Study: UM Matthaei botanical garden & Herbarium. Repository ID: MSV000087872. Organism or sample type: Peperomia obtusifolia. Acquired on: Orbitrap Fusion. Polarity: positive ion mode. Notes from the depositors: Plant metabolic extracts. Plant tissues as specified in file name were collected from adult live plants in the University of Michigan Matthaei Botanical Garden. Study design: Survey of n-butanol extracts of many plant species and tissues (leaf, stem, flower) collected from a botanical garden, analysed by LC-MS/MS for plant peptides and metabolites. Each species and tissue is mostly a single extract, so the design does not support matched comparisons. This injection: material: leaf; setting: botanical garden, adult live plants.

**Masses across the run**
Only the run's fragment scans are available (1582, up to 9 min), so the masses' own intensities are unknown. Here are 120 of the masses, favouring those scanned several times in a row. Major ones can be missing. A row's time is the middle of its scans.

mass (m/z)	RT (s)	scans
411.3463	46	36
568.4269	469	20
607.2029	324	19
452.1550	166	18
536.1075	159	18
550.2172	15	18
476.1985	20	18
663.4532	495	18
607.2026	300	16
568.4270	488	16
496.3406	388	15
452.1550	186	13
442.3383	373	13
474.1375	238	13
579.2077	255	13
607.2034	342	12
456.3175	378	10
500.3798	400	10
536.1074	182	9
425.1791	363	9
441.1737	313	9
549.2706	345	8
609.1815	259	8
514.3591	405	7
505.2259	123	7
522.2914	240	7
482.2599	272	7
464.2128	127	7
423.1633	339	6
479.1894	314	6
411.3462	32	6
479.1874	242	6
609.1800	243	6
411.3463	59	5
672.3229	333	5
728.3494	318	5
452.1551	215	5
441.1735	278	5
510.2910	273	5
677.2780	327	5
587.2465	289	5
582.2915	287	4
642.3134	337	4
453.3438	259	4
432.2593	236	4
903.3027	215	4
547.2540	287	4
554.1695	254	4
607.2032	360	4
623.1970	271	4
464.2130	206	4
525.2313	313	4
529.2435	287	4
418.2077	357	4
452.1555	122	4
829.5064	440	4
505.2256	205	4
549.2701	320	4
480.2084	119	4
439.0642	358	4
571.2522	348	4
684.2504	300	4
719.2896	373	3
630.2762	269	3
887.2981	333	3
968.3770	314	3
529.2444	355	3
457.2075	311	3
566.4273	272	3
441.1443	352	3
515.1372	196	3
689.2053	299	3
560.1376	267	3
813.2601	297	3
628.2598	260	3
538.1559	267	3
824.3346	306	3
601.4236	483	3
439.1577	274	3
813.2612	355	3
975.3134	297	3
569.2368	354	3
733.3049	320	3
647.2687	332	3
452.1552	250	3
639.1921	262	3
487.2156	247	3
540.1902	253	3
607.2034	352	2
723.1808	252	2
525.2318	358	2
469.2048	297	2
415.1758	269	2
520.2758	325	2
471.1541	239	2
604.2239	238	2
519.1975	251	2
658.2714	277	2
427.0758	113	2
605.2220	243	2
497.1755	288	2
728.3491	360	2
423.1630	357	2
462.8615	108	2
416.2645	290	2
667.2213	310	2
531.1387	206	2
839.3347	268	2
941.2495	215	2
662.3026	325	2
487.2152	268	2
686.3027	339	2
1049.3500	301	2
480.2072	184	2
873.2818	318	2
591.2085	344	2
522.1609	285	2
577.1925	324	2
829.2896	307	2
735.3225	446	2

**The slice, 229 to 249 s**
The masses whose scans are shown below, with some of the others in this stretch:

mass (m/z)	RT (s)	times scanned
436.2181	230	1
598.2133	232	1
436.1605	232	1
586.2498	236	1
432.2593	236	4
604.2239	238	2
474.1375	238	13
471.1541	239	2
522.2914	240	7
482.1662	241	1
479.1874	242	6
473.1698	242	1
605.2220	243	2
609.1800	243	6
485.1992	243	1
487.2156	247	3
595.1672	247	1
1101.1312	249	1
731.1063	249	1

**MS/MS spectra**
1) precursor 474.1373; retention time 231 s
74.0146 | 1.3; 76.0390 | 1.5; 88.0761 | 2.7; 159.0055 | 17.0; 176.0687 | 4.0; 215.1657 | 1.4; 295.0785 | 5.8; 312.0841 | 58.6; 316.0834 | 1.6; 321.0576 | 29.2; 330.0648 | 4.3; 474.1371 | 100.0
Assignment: Ion C21H25NNaO10+, likely [M+Na]+ of C21H25NO10; structure open. (p = 0.98).
Fragment ions:
- 88.0761 C4H10NO+
- 159.0055 C7H4NaO3+
- 176.0687 C8H11NNaO2+
- 295.0785 C12H16NaO7+
- 312.0841 C15H15NNaO5+
- 321.0576 C13H14NaO8+
- 474.1371 C21H25NNaO10+ precursor
Chance of each structure for C21H25NO10 [M+Na]+:
- O=C(NCCc1ccc(O)c(O)c1)c1c(O)cccc1OC1OC(CO)C(O)C(O)C1O (in silico): 0.16
- other: 0.84

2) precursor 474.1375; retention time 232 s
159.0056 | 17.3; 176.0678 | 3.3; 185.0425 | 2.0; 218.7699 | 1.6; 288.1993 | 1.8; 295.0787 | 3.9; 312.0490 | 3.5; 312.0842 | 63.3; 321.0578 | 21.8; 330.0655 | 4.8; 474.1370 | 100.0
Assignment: Ion C21H25NNaO10+, likely [M+Na]+ of C21H25NO10; structure open. (p = 0.98).
Fragment ions:
- 159.0056 C7H4NaO3+
- 176.0678 C8H11NNaO2+
- 295.0787 C12H16NaO7+
- 312.0490 C14H11NNaO6+
- 312.0842 C15H15NNaO5+
- 321.0578 C13H14NaO8+
- 474.1370 C21H25NNaO10+ precursor
Chance of each structure for C21H25NO10 [M+Na]+:
- O=C(NCCc1ccc(O)c(O)c1)c1c(O)cccc1OC1OC(CO)C(O)C(O)C1O (in silico): 0.16
- other: 0.84

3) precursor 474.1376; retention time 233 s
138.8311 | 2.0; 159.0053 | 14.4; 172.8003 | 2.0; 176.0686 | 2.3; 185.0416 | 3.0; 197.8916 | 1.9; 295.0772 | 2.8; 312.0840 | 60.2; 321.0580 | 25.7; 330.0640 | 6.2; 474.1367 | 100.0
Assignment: Ion C21H25NNaO10+, likely [M+Na]+ of C21H25NO10; structure open. (p = 0.98).
Fragment ions:
- 159.0053 C7H4NaO3+
- 185.0416 C6H10NaO5+
- 312.0840 C15H15NNaO5+
- 321.0580 C13H14NaO8+
- 474.1367 C21H25NNaO10+ precursor
Chance of each structure for C21H25NO10 [M+Na]+:
- O=C(NCCc1ccc(O)c(O)c1)c1c(O)cccc1OC1OC(CO)C(O)C(O)C1O (in silico): 0.16
- other: 0.84

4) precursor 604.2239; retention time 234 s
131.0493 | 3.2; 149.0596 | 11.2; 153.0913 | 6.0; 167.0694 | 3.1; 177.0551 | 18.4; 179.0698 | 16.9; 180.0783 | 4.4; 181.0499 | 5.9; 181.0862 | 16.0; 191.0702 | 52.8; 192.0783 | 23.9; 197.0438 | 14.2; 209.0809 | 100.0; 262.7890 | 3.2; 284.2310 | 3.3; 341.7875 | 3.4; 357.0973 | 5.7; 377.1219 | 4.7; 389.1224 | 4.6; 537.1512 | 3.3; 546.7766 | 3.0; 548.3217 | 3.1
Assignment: Ion C26H38NO15+, likely [M+NH4]+ of C26H34O15; structure open. (p = 0.99).
Fragment ions:
- 149.0596 C9H9O2+
- 153.0913 C9H13O2+
- 177.0551 C10H9O3+
- 179.0698 C10H11O3+
- 181.0499 C9H9O4+
- 181.0862 C10H13O3+
- 191.0702 C11H11O3+
- 192.0783 C11H12O3+•
- 197.0438 C9H9O5+
- 209.0809 C11H13O4+
- 377.1219 C19H21O8+

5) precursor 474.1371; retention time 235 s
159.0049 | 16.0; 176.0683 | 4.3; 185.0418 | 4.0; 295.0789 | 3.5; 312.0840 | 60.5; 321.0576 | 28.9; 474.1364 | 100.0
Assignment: Ion C21H25NNaO10+, likely [M+Na]+ of C21H25NO10; structure open. (p = 0.98).
Fragment ions:
- 159.0049 C7H4NaO3+
- 176.0683 C8H11NNaO2+
- 185.0418 C6H10NaO5+
- 295.0789 C12H16NaO7+
- 312.0840 C15H15NNaO5+
- 321.0576 C13H14NaO8+
- 474.1364 C21H25NNaO10+ precursor
Chance of each structure for C21H25NO10 [M+Na]+:
- O=C(NCCc1ccc(O)c(O)c1)c1c(O)cccc1OC1OC(CO)C(O)C(O)C1O (in silico): 0.16
- other: 0.84

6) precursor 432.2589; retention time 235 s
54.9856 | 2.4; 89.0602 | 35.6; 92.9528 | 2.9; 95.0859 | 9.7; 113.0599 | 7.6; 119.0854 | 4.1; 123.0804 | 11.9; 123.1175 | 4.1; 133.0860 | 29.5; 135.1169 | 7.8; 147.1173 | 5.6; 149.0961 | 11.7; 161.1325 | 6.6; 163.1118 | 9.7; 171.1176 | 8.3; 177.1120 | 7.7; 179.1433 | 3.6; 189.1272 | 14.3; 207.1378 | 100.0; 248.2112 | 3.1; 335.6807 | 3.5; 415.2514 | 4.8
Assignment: Ion C21H38NO8+, likely [M+NH4]+ of C21H34O8; structure open. (p = 0.76).
Fragment ions:
- 89.0602 C4H9O2+
- 95.0859 C7H11+
- 113.0599 C6H9O2+
- 119.0854 C9H11+
- 123.0804 C8H11O+
- 123.1175 C9H15+
- 133.0860 C6H13O3+
- 135.1169 C10H15+
- 147.1173 C11H15+
- 149.0961 C10H13O+
- 161.1325 C12H17+
- 163.1118 C11H15O+
- 171.1176 C13H15+
- 177.1120 C8H17O4+
- 189.1272 C13H17O+
- 207.1378 C13H19O2+

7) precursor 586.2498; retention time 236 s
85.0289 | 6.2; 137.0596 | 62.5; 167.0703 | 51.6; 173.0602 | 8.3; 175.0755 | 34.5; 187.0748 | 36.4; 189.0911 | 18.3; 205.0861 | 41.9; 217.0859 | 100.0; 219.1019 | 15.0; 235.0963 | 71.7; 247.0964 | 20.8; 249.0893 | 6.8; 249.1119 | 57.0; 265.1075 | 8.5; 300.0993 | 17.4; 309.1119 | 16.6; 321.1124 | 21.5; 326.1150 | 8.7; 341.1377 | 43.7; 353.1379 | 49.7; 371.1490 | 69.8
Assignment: Ion C27H40NO13+, likely [M+NH4]+ of C27H36O13; structure open. (p = 0.98).
Fragment ions:
- 85.0289 C4H5O2+
- 137.0596 C8H9O2+
- 167.0703 C9H11O3+
- 173.0602 C11H9O2+
- 175.0755 C11H11O2+
- 187.0748 C12H11O2+
- 189.0911 C12H13O2+
- 205.0861 C12H13O3+
- 217.0859 C13H13O3+
- 219.1019 C13H15O3+
- 235.0963 C13H15O4+
- 247.0964 C14H15O4+
- 249.1119 C14H17O4+
- 265.1075 C14H17O5+
- 300.0993 C17H16O5+•
- 309.1119 C19H17O4+
- 321.1124 C20H17O4+

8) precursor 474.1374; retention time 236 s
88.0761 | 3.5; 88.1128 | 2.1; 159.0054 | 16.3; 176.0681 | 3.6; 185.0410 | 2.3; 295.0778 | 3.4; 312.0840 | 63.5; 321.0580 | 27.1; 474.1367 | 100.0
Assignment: Ion C21H25NNaO10+, likely [M+Na]+ of C21H25NO10; structure open. (p = 0.98).
Fragment ions:
- 88.0761 C4H10NO+
- 159.0054 C7H4NaO3+
- 176.0681 C8H11NNaO2+
- 295.0778 C12H16NaO7+
- 312.0840 C15H15NNaO5+
- 321.0580 C13H14NaO8+
- 474.1367 C21H25NNaO10+ precursor
Chance of each structure for C21H25NO10 [M+Na]+:
- O=C(NCCc1ccc(O)c(O)c1)c1c(O)cccc1OC1OC(CO)C(O)C(O)C1O (in silico): 0.16
- other: 0.84

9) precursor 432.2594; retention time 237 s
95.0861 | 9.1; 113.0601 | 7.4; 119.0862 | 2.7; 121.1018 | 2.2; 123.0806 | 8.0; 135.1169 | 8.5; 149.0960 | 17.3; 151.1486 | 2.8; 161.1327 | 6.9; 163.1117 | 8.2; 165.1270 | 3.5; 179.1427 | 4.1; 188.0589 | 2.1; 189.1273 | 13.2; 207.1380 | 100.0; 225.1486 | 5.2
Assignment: Ion C21H38NO8+, likely [M+NH4]+ of C21H34O8; structure open. (p = 0.95).
Fragment ions:
- 95.0861 C7H11+
- 113.0601 C6H9O2+
- 123.0806 C8H11O+
- 135.1169 C10H15+
- 149.0960 C10H13O+
- 161.1327 C12H17+
- 163.1117 C11H15O+
- 179.1427 C12H19O+
- 189.1273 C13H17O+
- 207.1380 C13H19O2+
- 225.1486 C13H21O3+

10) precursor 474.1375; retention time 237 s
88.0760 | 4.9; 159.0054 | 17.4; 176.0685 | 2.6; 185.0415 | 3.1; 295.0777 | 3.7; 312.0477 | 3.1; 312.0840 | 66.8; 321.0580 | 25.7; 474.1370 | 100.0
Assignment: Ion C21H25NNaO10+, likely [M+Na]+ of C21H25NO10; structure open. (p = 0.98).
Fragment ions:
- 88.0760 C4H10NO+
- 159.0054 C7H4NaO3+
- 185.0415 C6H10NaO5+
- 295.0777 C12H16NaO7+
- 312.0477 C14H11NNaO6+
- 312.0840 C15H15NNaO5+
- 321.0580 C13H14NaO8+
- 474.1370 C21H25NNaO10+ precursor
Chance of each structure for C21H25NO10 [M+Na]+:
- O=C(NCCc1ccc(O)c(O)c1)c1c(O)cccc1OC1OC(CO)C(O)C(O)C1O (in silico): 0.16
- other: 0.84

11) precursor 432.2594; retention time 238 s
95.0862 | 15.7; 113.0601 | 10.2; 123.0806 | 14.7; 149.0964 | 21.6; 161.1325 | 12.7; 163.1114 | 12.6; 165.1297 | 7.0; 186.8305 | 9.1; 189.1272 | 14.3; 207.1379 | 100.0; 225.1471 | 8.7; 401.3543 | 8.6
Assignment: Ion C21H38NO8+, likely [M+NH4]+ of C21H34O8; structure open. (p = 0.93).
Fragment ions:
- 95.0862 C7H11+
- 113.0601 C6H9O2+
- 123.0806 C8H11O+
- 149.0964 C10H13O+
- 161.1325 C12H17+
- 163.1114 C11H15O+
- 189.1272 C13H17O+
- 207.1379 C13H19O2+

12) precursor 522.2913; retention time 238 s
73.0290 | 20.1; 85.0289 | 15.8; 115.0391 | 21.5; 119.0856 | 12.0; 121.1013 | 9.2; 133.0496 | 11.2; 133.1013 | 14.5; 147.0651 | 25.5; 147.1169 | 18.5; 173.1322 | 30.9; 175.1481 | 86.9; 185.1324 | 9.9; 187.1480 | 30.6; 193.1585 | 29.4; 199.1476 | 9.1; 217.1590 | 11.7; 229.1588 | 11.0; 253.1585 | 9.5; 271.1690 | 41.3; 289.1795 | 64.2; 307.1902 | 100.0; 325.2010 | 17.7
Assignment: Ion C24H44NO11+, likely [M+NH4]+ of C24H40O11; structure open. (p = 0.98).
Fragment ions:
- 73.0290 C3H5O2+
- 85.0289 C4H5O2+
- 115.0391 C5H7O3+
- 119.0856 C9H11+
- 121.1013 C9H13+
- 133.0496 C5H9O4+
- 133.1013 C10H13+
- 147.0651 C6H11O4+
- 147.1169 C11H15+
- 173.1322 C13H17+
- 175.1481 C13H19+
- 185.1324 C14H17+
- 187.1480 C14H19+
- 193.1585 C13H21O+
- 199.1476 C15H19+
- 217.1590 C15H21O+
- 229.1588 C16H21O+
- 253.1585 C18H21O+
- 271.1690 C18H23O2+
- 325.2010 C18H29O5+

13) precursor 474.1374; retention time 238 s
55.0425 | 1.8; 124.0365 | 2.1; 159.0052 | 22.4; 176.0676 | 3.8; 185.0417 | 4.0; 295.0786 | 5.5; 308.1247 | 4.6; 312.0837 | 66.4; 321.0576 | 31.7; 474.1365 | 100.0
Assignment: Ion C21H25NNaO10+, likely [M+Na]+ of C21H25NO10; structure open. (p = 0.98).
Fragment ions:
- 159.0052 C7H4NaO3+
- 176.0676 C8H11NNaO2+
- 185.0417 C6H10NaO5+
- 295.0786 C12H16NaO7+
- 308.1247 C17H19NNaO3+
- 312.0837 C15H15NNaO5+
- 321.0576 C13H14NaO8+
- 474.1365 C21H25NNaO10+ precursor
Chance of each structure for C21H25NO10 [M+Na]+:
- O=C(NCCc1ccc(O)c(O)c1)c1c(O)cccc1OC1OC(CO)C(O)C(O)C1O (in silico): 0.16
- other: 0.84

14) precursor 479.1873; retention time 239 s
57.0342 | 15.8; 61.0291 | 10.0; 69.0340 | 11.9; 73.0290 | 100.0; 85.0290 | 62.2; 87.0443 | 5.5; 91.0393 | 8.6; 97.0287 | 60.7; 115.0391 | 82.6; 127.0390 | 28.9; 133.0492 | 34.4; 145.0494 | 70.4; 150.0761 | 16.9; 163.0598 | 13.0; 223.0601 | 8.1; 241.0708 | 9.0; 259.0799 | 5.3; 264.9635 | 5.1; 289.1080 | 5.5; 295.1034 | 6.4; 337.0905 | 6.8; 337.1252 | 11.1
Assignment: Putatively Thalictricoside (C19H27NO12, [M+NH4]+): O=[N+]([O-])CCc1ccc(OC2OC(COC3OCC(O)C(O)C3O)C(O)C(O)C2O)cc1 Stereochemistry is not determined.
Fragment ions:
- 57.0342 C3H5O+
- 61.0291 C2H5O2+
- 69.0340 C4H5O+
- 73.0290 C3H5O2+
- 85.0290 C4H5O2+
- 87.0443 C4H7O2+
- 91.0393 C3H7O3+
- 97.0287 C5H5O2+
- 115.0391 C5H7O3+
- 127.0390 C6H7O3+
- 133.0492 C5H9O4+
- 145.0494 C6H9O4+
- 150.0761 C5H12NO4+
- 163.0598 C6H11O5+
- 241.0708 C11H13O6+

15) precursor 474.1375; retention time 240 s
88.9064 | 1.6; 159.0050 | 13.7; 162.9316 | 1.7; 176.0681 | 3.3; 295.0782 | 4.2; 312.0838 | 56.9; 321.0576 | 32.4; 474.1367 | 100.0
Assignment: Ion C21H25NNaO10+, likely [M+Na]+ of C21H25NO10; structure open. (p = 0.98).
Fragment ions:
- 159.0050 C7H4NaO3+
- 176.0681 C8H11NNaO2+
- 295.0782 C12H16NaO7+
- 312.0838 C15H15NNaO5+
- 321.0576 C13H14NaO8+
- 474.1367 C21H25NNaO10+ precursor
Chance of each structure for C21H25NO10 [M+Na]+:
- O=C(NCCc1ccc(O)c(O)c1)c1c(O)cccc1OC1OC(CO)C(O)C(O)C1O (in silico): 0.16
- other: 0.84

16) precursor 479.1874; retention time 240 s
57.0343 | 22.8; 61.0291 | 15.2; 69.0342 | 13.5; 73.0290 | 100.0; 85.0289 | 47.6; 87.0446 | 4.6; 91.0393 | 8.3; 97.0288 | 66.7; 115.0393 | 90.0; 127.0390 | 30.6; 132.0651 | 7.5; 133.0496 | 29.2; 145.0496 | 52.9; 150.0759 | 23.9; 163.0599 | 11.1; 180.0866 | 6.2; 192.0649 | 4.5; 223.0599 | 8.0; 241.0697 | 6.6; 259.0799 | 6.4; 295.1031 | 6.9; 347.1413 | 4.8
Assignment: Thalictricoside, C19H27NO12, [M+NH4]+, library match (level 2). SMILES O=[N+]([O-])CCc1ccc(OC2OC(COC3OCC(O)C(O)C3O)C(O)C(O)C2O)cc1 Stereochemistry is not determined.
Fragment ions:
- 57.0343 C3H5O+
- 61.0291 C2H5O2+
- 69.0342 C4H5O+
- 73.0290 C3H5O2+
- 85.0289 C4H5O2+
- 87.0446 C4H7O2+
- 91.0393 C3H7O3+
- 97.0288 C5H5O2+
- 115.0393 C5H7O3+
- 127.0390 C6H7O3+
- 132.0651 C5H10NO3+
- 133.0496 C5H9O4+
- 145.0496 C6H9O4+
- 150.0759 C5H12NO4+
- 163.0599 C6H11O5+
- 180.0866 C6H14NO5+
- 192.0649 C10H10NO3+
- 223.0599 C11H11O5+
- 241.0697 C11H13O6+
- 259.0799 C11H15O7+
- 295.1031 C11H19O9+

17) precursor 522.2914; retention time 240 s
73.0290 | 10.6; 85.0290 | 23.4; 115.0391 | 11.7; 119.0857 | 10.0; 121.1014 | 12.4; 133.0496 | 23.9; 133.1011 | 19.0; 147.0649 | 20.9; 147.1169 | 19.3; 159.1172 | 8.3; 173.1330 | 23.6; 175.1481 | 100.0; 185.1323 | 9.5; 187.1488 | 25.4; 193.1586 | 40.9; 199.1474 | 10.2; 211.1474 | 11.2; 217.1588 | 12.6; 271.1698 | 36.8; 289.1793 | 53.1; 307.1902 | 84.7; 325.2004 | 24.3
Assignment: Ion C24H44NO11+, likely [M+NH4]+ of C24H40O11; structure open. (p = 0.98).
Fragment ions:
- 73.0290 C3H5O2+
- 85.0290 C4H5O2+
- 115.0391 C5H7O3+
- 119.0857 C9H11+
- 121.1014 C9H13+
- 133.0496 C5H9O4+
- 133.1011 C10H13+
- 147.0649 C6H11O4+
- 147.1169 C11H15+
- 159.1172 C12H15+
- 173.1330 C13H17+
- 175.1481 C13H19+
- 185.1323 C14H17+
- 187.1488 C14H19+
- 193.1586 C13H21O+
- 199.1474 C15H19+
- 211.1474 C16H19+
- 217.1588 C15H21O+
- 271.1698 C18H23O2+
- 325.2004 C18H29O5+

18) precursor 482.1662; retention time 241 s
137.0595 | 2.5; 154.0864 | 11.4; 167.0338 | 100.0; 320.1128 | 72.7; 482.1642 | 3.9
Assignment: Ion C22H28NO11+, likely [M+H]+ of C22H27NO11; structure open. (p = 0.98).
Fragment ions:
- 154.0864 C8H12NO2+
- 167.0338 C8H7O4+
- 320.1128 C16H18NO6+
- 482.1642 C22H28NO11+ precursor

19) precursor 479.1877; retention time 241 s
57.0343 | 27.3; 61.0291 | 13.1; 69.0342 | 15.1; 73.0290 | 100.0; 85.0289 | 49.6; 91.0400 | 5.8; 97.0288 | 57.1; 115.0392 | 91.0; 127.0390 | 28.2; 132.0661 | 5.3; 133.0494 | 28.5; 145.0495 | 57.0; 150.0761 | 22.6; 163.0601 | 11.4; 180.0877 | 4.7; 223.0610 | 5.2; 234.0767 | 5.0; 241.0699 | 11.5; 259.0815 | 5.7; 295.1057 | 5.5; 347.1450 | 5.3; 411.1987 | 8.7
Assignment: [M+NH4]+ of Thalictricoside (C19H27NO12); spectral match. O=[N+]([O-])CCc1ccc(OC2OC(COC3OCC(O)C(O)C3O)C(O)C(O)C2O)cc1 No standard was run, so an isomer is possible.
Fragment ions:
- 57.0343 C3H5O+
- 61.0291 C2H5O2+
- 69.0342 C4H5O+
- 73.0290 C3H5O2+
- 85.0289 C4H5O2+
- 97.0288 C5H5O2+
- 115.0392 C5H7O3+
- 127.0390 C6H7O3+
- 132.0661 C5H10NO3+
- 133.0494 C5H9O4+
- 145.0495 C6H9O4+
- 150.0761 C5H12NO4+
- 163.0601 C6H11O5+
- 223.0610 C11H11O5+
- 234.0767 C12H12NO4+
- 241.0699 C11H13O6+
- 259.0815 C11H15O7+
- 347.1450 C14H23N2O8+

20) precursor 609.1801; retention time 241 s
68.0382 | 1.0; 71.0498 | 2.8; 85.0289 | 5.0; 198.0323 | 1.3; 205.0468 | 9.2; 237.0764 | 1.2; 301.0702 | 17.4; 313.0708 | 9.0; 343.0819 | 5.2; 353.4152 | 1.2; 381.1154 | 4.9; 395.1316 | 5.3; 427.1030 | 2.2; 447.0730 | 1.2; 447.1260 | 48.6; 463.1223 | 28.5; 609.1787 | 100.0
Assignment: Elutes with scan 4, and the two masses fit one molecule, C26H34O15, as [M+NH4]+ there and [M+Na]+ here. So this ion is probably C26H34NaO15+.
Fragment ions:
- 71.0498 C4H7O+
- 85.0289 C4H5O2+
- 205.0468 C9H10NaO4+
- 301.0702 C16H13O6+
- 313.0708 C17H13O6+
- 343.0819 C18H15O7+
- 381.1154 C16H22NaO9+
- 447.1260 C20H24NaO10+
- 609.1787 C26H34NaO15+ precursor

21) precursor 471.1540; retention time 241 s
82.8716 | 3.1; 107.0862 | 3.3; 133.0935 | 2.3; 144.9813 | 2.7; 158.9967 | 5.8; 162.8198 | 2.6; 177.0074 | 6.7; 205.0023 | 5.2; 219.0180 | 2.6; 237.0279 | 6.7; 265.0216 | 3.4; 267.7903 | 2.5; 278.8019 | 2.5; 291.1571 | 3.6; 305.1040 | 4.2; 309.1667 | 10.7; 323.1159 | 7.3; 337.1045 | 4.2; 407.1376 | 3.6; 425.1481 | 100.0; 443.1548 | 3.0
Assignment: Neutral losses: CH2O2 to 425.1481. Candidate ion formulas, none certain: C19H27N4O8S+ 0.13.

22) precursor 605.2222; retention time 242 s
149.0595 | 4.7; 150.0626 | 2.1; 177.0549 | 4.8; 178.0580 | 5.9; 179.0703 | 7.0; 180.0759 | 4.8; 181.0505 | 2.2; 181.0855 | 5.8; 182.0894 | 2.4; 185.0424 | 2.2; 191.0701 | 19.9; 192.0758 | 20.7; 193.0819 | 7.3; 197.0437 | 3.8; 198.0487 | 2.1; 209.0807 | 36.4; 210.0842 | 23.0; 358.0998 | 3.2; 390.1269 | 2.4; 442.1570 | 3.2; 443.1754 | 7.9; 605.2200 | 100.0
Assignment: Best ion formula, uncertain: C28H38NaO13+. (p = 0.51).
Fragment ions:
- 149.0595 C9H9O2+
- 177.0549 C10H9O3+
- 179.0703 C10H11O3+
- 181.0855 C10H13O3+
- 185.0424 C6H10NaO5+
- 191.0701 C11H11O3+
- 197.0437 C9H9O5+
- 209.0807 C11H13O4+
- 605.2200 C28H38NaO13+ precursor

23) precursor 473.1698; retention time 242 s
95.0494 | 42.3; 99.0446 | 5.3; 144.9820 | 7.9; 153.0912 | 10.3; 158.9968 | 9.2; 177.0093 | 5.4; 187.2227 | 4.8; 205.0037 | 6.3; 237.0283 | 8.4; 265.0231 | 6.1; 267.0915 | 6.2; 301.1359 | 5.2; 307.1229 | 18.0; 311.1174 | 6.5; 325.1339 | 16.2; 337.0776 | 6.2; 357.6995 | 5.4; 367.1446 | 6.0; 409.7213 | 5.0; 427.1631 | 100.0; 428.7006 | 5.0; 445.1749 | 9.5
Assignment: Neutral losses: CH2O2 to 427.1631. Low-mass fragments fit 99.0446 C5H7O2+, 95.0494 C6H7O+. Candidate ion formulas, none certain: C19H29N4O8S+ 0.11.

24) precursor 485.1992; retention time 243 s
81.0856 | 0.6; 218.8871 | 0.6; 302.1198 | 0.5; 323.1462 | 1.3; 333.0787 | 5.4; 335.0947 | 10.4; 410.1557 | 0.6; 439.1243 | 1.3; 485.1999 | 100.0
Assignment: Best ion formula, uncertain: C21H34NaO11+. (p = 0.80).
Fragment ions:
- 323.1462 C15H24NaO6+
- 333.0787 C11H18NaO10+
- 335.0947 C11H20NaO10+
- 485.1999 C21H34NaO11+ precursor

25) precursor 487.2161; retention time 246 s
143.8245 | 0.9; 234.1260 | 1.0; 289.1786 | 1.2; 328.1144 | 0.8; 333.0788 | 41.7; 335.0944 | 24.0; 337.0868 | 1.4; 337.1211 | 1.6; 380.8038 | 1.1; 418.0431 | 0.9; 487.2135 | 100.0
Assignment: Ion formula C21H36NaO11+; adduct and structure open. (p = 0.96).
Fragment ions:
- 333.0788 C11H18NaO10+
- 335.0944 C11H20NaO10+
- 487.2135 C21H36NaO11+ precursor
Chance of each structure for C21H36O11 [M+Na]+:
- C=CC(C)(CCC=C(C)CO)OC1OC(COC2OCC(O)C(O)C2O)C(O)C(O)C1O: 0.08
- C=CC(C)(CCC=C(C)CO)OC1OC(COC2OCC(O)(CO)C2O)C(O)C(O)C1O: 0.08
- other: 0.84

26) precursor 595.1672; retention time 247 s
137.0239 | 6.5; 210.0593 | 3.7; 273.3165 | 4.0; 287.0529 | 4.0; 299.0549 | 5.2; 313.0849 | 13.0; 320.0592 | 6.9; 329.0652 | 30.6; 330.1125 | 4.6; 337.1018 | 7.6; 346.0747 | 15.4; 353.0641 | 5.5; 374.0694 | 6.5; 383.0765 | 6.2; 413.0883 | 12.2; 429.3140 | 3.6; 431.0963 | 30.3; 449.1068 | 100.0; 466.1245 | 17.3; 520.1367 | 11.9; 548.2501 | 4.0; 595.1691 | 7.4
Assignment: Ion formula C27H31O15+; adduct and structure open. (p = 0.99).
Fragment ions:
- 137.0239 C7H5O3+
- 299.0549 C16H11O6+
- 313.0849 C21H13O3+
- 329.0652 C17H13O7+
- 353.0641 C19H13O7+
- 383.0765 C20H15O8+
- 413.0883 C21H17O9+
- 431.0963 C21H19O10+
- 449.1068 C21H21O11+
- 466.1245 C25H22O9+•
- 595.1691 C27H31O15+ precursor

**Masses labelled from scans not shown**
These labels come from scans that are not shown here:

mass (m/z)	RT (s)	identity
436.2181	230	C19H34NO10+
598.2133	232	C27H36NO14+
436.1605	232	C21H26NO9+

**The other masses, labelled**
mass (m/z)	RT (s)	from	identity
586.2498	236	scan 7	probably C27H36O13 [M+NH4]+
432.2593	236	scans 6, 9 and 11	probably C21H34O8 [M+NH4]+
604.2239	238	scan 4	probably C26H34O15 [M+NH4]+
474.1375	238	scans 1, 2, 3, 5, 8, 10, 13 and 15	probably C21H25NO10 [M+Na]+
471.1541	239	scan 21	unknown
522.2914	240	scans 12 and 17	probably C24H40O11 [M+NH4]+
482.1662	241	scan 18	probably C22H27NO11 [M+H]+
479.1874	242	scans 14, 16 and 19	putatively Thalictricoside or an isomer, C19H27NO12 [M+NH4]+
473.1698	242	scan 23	unknown
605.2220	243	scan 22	tentatively C28H38NaO13+
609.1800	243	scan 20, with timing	probably [M+Na]+ of the molecule that gives 604.2239 (C26H34O15)
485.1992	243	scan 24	tentatively C21H34NaO11+
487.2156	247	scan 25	C21H36NaO11+
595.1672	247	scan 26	C27H31O15+
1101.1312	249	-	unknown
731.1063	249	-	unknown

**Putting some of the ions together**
- At 238 s, 2 masses probably come from one molecule, C26H34O15: 604.2239 [M+NH4]+ and 609.1800 [M+Na]+.